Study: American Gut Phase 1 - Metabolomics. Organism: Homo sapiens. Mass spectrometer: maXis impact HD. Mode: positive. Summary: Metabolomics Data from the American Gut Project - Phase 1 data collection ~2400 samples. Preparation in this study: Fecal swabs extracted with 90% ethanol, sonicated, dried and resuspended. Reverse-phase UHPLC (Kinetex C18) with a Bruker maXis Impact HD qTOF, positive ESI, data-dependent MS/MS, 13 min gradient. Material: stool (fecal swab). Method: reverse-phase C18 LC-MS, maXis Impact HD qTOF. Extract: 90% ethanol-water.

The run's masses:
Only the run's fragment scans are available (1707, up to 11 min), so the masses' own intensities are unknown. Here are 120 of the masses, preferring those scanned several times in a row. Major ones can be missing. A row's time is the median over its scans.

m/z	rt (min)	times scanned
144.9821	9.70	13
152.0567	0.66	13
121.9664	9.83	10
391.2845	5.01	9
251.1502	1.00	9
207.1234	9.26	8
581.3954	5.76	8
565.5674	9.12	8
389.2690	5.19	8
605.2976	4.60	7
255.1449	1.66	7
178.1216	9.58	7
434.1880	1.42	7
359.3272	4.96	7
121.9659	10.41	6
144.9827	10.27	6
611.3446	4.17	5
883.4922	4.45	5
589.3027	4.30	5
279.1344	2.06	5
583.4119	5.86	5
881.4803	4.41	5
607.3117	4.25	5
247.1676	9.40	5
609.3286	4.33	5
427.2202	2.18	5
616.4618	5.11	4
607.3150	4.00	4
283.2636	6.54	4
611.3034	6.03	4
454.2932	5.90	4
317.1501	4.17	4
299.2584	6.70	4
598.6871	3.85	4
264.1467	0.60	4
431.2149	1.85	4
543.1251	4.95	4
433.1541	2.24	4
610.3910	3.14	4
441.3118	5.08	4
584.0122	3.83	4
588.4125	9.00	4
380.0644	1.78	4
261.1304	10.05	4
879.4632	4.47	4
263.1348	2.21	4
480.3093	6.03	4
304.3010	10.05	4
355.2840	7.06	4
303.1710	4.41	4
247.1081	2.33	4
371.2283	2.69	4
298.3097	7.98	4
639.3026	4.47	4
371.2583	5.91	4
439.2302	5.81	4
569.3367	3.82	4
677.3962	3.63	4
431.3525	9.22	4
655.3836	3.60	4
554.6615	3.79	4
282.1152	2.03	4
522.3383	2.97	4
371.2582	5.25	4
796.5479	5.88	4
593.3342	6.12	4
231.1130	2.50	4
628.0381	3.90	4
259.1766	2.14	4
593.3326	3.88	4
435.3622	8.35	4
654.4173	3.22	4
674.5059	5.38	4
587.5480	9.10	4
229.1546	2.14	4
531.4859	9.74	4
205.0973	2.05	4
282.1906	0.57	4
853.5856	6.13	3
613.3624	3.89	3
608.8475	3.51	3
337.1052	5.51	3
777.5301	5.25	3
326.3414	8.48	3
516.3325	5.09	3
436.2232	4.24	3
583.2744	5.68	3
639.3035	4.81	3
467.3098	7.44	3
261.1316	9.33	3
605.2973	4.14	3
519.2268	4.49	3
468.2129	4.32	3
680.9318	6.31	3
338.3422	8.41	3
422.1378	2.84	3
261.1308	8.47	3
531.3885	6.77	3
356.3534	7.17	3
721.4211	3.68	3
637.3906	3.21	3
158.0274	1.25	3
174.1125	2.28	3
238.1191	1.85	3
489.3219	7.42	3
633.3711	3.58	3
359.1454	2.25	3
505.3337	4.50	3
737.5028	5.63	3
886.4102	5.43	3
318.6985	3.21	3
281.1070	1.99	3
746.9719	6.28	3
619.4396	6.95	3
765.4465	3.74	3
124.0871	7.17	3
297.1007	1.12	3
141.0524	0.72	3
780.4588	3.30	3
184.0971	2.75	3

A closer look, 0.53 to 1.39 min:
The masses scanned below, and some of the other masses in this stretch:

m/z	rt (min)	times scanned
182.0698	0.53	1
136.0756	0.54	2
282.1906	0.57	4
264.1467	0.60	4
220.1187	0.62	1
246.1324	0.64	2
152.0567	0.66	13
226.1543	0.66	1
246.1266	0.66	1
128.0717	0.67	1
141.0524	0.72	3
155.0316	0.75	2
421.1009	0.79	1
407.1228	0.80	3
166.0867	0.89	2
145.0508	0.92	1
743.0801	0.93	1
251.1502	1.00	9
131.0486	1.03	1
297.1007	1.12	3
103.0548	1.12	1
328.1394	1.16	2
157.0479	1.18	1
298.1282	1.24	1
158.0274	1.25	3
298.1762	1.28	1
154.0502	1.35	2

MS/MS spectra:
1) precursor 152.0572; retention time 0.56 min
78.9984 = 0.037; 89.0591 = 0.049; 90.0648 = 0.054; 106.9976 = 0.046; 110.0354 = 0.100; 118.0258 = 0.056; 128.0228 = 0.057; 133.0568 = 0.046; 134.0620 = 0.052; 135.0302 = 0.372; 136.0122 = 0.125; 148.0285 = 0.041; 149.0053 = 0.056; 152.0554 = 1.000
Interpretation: Composition C5H6N5O+; not identified further. This scan alone may not settle the call.

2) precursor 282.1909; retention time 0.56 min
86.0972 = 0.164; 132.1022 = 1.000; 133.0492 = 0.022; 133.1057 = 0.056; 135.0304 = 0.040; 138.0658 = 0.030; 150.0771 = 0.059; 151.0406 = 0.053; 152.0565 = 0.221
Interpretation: C12H28NO6+; most likely C12H27NO6 as [M+H]+. No structure assigned. This scan alone may not settle the call. (p = 0.78).
Ranked candidates for C12H27NO6 [M+H]+: 0.13 OCCOCCOCCOCCN(CCO)CCO; 0.05 OCCOCCNCCOCCOCCOCCO; 0.82 none of these
Annotated peaks: 86.0972 = C5H12N+; 132.1022 = C6H14NO2+

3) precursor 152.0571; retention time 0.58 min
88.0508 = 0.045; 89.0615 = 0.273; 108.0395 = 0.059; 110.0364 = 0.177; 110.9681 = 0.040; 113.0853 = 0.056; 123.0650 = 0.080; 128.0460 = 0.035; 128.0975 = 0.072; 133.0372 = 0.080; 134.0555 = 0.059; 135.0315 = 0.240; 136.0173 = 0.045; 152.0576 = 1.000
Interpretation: Ion formula probably C5H6N5O+.

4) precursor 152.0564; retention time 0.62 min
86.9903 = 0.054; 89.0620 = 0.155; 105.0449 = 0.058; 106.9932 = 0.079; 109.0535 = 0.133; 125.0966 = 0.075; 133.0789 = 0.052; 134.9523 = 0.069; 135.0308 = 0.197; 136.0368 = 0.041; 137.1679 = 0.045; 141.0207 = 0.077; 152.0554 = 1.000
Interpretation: Composition C5H6N5O+; not identified further. This scan alone may not settle the call.

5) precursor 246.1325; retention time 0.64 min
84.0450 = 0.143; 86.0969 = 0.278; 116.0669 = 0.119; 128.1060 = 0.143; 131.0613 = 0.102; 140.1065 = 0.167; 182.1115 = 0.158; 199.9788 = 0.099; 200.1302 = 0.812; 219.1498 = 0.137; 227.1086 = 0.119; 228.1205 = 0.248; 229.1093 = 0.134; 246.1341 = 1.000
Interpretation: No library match. No confident formula.

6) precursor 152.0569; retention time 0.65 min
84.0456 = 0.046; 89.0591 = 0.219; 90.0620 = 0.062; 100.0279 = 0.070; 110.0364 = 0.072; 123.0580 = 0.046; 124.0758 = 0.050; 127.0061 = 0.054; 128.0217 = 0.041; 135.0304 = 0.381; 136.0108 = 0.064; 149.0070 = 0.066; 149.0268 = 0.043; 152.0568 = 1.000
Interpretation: Ion formula probably C5H6N5O+.

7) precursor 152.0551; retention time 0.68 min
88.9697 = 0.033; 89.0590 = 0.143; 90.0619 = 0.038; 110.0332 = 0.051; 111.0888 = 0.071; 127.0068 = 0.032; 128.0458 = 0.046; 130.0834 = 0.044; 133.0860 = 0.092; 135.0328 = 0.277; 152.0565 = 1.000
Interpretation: Ion formula probably C4H10NO5+. This scan alone may not settle the call.

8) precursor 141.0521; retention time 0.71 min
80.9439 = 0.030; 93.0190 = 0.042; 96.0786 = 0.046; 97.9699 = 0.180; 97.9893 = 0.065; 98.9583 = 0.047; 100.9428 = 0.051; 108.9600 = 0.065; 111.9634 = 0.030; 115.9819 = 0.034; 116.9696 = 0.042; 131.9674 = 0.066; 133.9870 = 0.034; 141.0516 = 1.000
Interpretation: Ion formula probably C5H10NaO3+. Another ion of the same compound would help confirm this.

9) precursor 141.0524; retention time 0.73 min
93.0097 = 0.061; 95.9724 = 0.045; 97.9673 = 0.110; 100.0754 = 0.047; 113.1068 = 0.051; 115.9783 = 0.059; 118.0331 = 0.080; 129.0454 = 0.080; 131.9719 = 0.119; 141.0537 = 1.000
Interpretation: Ion formula probably C5H10NaO3+. Another ion of the same compound would help confirm this.

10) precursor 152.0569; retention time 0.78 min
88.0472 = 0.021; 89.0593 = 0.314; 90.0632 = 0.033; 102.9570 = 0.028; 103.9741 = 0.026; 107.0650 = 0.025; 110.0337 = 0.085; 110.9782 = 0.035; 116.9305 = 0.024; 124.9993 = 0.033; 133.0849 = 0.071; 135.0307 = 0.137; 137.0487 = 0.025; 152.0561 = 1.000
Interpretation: Composition C5H6N5O+; not identified further.

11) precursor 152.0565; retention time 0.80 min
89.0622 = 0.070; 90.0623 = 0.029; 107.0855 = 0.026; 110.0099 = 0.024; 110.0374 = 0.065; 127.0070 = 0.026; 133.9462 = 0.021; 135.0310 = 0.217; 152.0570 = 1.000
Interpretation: Composition C5H6N5O+; not identified further. This scan alone may not settle the call. (p = 0.95).
Annotated peaks: 135.0310 = C5H3N4O+ (loss of NH3); 152.0570 = C5H6N5O+ precursor

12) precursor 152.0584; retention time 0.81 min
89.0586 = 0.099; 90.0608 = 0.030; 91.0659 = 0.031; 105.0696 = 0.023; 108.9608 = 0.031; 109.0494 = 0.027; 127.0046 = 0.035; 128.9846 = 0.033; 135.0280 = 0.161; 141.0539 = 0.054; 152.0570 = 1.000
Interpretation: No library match. No confident formula.

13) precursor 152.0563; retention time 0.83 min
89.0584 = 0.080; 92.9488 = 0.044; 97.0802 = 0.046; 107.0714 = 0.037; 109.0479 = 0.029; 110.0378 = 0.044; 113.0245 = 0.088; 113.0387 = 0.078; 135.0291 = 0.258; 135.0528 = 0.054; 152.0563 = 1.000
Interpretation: Composition C5H6N5O+; not identified further. This scan alone may not settle the call.

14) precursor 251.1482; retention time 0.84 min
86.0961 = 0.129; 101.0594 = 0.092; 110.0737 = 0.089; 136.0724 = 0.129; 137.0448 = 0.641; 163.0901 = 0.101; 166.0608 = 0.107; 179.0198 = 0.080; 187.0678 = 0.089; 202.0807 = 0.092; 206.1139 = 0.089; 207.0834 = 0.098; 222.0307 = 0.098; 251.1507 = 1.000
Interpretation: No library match. No confident formula. Fragments with one fitting formula: 166.0608 C7H8N3O2+, 101.0594 C5H9O2+, 86.0961 C5H12N+.

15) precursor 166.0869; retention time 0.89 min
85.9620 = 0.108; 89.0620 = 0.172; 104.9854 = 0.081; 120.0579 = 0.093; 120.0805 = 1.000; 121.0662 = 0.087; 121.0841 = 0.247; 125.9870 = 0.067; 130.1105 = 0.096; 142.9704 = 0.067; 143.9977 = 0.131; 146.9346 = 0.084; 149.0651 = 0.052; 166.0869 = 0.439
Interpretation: Tentatively Phenylalanine, NC(Cc1ccccc1)C(=O)O (C9H11NO2, [M+H]+). This scan alone may not settle the call. (p = 0.68).
Ranked candidates for C9H11NO2 [M+H]+: 0.68 Phenylalanine, NC(Cc1ccccc1)C(=O)O; 0.32 none of these
Annotated peaks: 120.0805 = C8H10N+ (loss of CH2O2); 166.0869 = C9H12NO2+ precursor

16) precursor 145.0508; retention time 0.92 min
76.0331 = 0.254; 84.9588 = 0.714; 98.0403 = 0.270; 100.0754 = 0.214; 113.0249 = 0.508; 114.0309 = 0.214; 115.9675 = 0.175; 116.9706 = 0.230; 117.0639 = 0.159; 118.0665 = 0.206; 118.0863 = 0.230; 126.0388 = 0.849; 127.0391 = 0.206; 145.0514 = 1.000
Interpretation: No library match. No confident formula. Neutral losses: CH4O to 113.0249.

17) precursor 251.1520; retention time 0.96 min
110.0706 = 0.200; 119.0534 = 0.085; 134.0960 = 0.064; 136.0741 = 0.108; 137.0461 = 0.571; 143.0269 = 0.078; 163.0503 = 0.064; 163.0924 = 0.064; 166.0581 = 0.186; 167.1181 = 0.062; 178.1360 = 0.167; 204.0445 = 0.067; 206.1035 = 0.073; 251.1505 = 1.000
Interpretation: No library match. No confident formula. Fragments with one fitting formula: 167.1181 C9H15N2O+, 137.0461 C5H5N4O+, 134.0960 C9H12N+.

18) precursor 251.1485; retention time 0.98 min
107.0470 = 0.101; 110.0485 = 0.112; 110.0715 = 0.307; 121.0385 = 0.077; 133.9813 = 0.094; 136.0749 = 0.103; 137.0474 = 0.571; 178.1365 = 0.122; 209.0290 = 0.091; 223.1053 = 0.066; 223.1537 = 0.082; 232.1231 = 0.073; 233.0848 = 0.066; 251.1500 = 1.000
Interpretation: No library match. No confident formula. Neutral losses: CO to 223.1537. Fragments with one fitting formula: 110.0715 C5H8N3+.

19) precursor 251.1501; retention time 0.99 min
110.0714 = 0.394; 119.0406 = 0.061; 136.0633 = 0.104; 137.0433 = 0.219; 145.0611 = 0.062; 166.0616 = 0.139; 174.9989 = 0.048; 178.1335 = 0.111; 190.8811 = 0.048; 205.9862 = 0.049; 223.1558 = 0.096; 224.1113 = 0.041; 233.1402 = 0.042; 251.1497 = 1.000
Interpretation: Ion formula probably C12H19N4O2+. (p = 0.55). Class: Carboxylic acids and derivatives.
Annotated peaks: 110.0714 = C5H8N3+; 136.0633 = C7H8N2O+•; 166.0616 = C7H8N3O2+ (loss of C5H11N); 178.1335 = C10H16N3+ (loss of C2H3NO2); 223.1558 = C11H19N4O+ (loss of CO); 233.1402 = C12H17N4O+ (loss of H2O); 251.1497 = C12H19N4O2+ precursor

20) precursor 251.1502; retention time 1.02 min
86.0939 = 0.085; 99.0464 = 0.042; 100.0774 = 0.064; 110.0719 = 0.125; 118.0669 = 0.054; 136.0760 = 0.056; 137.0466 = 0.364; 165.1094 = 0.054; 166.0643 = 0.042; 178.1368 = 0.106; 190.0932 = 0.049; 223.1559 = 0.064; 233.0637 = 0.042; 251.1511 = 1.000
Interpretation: Composition C12H19N4O2+; not identified further. This scan alone may not settle the call.

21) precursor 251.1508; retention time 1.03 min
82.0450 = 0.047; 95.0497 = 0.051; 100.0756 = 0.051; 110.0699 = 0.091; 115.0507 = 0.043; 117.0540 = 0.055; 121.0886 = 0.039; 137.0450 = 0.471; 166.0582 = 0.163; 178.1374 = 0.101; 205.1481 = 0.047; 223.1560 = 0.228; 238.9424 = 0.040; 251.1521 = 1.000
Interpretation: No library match. No confident formula. Neutral losses: CO to 223.1560. Fragments with one fitting formula: 100.0756 C5H10NO+.

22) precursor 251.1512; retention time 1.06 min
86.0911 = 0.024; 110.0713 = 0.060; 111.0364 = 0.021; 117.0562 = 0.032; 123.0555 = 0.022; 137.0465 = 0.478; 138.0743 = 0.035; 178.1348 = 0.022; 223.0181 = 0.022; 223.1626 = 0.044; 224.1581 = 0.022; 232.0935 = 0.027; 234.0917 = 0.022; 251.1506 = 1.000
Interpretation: C12H19N4O2+; most likely C12H18N4O2 as [M+H]+. No structure assigned. (p = 0.73). Class: Carboxylic acids and derivatives. This scan alone may not settle the call.
Ranked candidates for C12H18N4O2 [M+H]+: 0.30 Cyclo(histidyl-leucyl), CC(C)CC1NC(=O)C(Cc2cnc[nH]2)NC1=O; 0.70 none of these
Annotated peaks: 110.0713 = C5H8N3+; 123.0555 = C6H7N2O+; 137.0465 = C5H5N4O+; 251.1506 = C12H19N4O2+ precursor

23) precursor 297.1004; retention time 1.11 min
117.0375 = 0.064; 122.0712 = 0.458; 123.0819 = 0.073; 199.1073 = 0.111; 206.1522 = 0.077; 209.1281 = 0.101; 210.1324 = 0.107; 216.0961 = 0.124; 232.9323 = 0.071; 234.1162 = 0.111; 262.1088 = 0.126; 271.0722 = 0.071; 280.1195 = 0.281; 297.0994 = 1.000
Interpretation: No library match. No confident formula. Neutral losses: C6H12O6 to 117.0375. Fragments with one fitting formula: 122.0712 C6H8N3+.

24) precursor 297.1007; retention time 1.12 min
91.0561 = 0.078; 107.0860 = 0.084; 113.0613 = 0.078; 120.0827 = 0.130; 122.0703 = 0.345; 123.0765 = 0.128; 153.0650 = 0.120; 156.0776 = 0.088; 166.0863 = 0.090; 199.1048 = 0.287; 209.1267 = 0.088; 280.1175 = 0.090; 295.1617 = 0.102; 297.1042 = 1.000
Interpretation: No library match. No confident formula. Fragments with one fitting formula: 166.0863 C9H12NO2+, 107.0860 C8H11+.

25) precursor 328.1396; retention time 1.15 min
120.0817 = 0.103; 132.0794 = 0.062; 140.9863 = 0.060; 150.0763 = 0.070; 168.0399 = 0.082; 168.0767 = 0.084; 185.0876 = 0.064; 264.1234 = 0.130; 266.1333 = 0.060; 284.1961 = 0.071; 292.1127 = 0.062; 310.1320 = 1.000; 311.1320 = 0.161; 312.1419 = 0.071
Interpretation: Ion formula probably C15H22NO7+. This scan alone may not settle the call.

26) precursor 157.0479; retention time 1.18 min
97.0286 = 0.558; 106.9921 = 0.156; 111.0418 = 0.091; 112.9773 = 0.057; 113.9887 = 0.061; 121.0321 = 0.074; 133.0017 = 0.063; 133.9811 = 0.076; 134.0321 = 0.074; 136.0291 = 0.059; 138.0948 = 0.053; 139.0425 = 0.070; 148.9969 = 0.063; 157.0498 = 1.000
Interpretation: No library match. No confident formula. Neutral losses: CH2O2 to 111.0418. Fragments with one fitting formula: 97.0286 C5H5O2+.

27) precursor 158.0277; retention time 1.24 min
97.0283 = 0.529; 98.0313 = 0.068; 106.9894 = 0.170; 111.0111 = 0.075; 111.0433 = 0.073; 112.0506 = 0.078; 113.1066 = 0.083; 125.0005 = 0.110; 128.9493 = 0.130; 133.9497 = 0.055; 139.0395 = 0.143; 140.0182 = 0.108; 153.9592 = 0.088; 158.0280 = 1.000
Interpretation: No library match. No confident formula. Neutral losses: H2O to 140.0182. Fragments with one fitting formula: 97.0283 C5H5O2+.

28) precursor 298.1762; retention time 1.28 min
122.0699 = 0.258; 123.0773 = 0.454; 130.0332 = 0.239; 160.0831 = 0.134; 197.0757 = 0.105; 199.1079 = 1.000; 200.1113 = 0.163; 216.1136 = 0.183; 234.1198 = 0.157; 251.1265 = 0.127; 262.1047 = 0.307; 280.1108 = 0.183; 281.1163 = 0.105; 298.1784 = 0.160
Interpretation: Ion formula probably C14H24N3O4+. Another ion of the same compound would help confirm this. (p = 0.76).
Annotated peaks: 123.0773 = C3H11N2O3+; 199.1079 = C9H15N2O3+ (loss of C5H9NO); 216.1136 = C12H14N3O+; 251.1265 = C12H17N3O3+•; 298.1784 = C14H24N3O4+ precursor

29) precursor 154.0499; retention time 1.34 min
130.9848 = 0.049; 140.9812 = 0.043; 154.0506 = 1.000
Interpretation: Ion formula probably C7H8NO3+. This scan alone may not settle the call.

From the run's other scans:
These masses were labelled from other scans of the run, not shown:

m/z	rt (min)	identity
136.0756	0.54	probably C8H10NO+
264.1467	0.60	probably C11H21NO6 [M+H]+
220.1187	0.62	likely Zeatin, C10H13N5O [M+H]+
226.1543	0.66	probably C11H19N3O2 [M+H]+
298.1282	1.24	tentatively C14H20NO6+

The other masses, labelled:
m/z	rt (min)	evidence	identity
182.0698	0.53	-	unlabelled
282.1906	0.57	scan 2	probably C12H27NO6 [M+H]+
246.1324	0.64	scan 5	unlabelled
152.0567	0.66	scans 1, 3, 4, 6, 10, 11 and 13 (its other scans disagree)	probably C5H6N5O+
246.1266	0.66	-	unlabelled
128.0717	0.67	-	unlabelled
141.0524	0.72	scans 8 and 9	tentatively C5H10NaO3+
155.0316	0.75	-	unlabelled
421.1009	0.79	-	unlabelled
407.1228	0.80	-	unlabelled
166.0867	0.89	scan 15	tentatively Phenylalanine, C9H11NO2 [M+H]+
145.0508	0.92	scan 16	unlabelled
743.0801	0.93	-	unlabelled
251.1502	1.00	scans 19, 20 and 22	probably C12H18N4O2 [M+H]+
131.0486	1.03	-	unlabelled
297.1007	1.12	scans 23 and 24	unlabelled
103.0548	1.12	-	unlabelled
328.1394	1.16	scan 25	tentatively C15H22NO7+
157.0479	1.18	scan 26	unlabelled
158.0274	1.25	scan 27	unlabelled
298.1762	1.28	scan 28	tentatively C14H24N3O4+
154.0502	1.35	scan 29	tentatively C7H8NO3+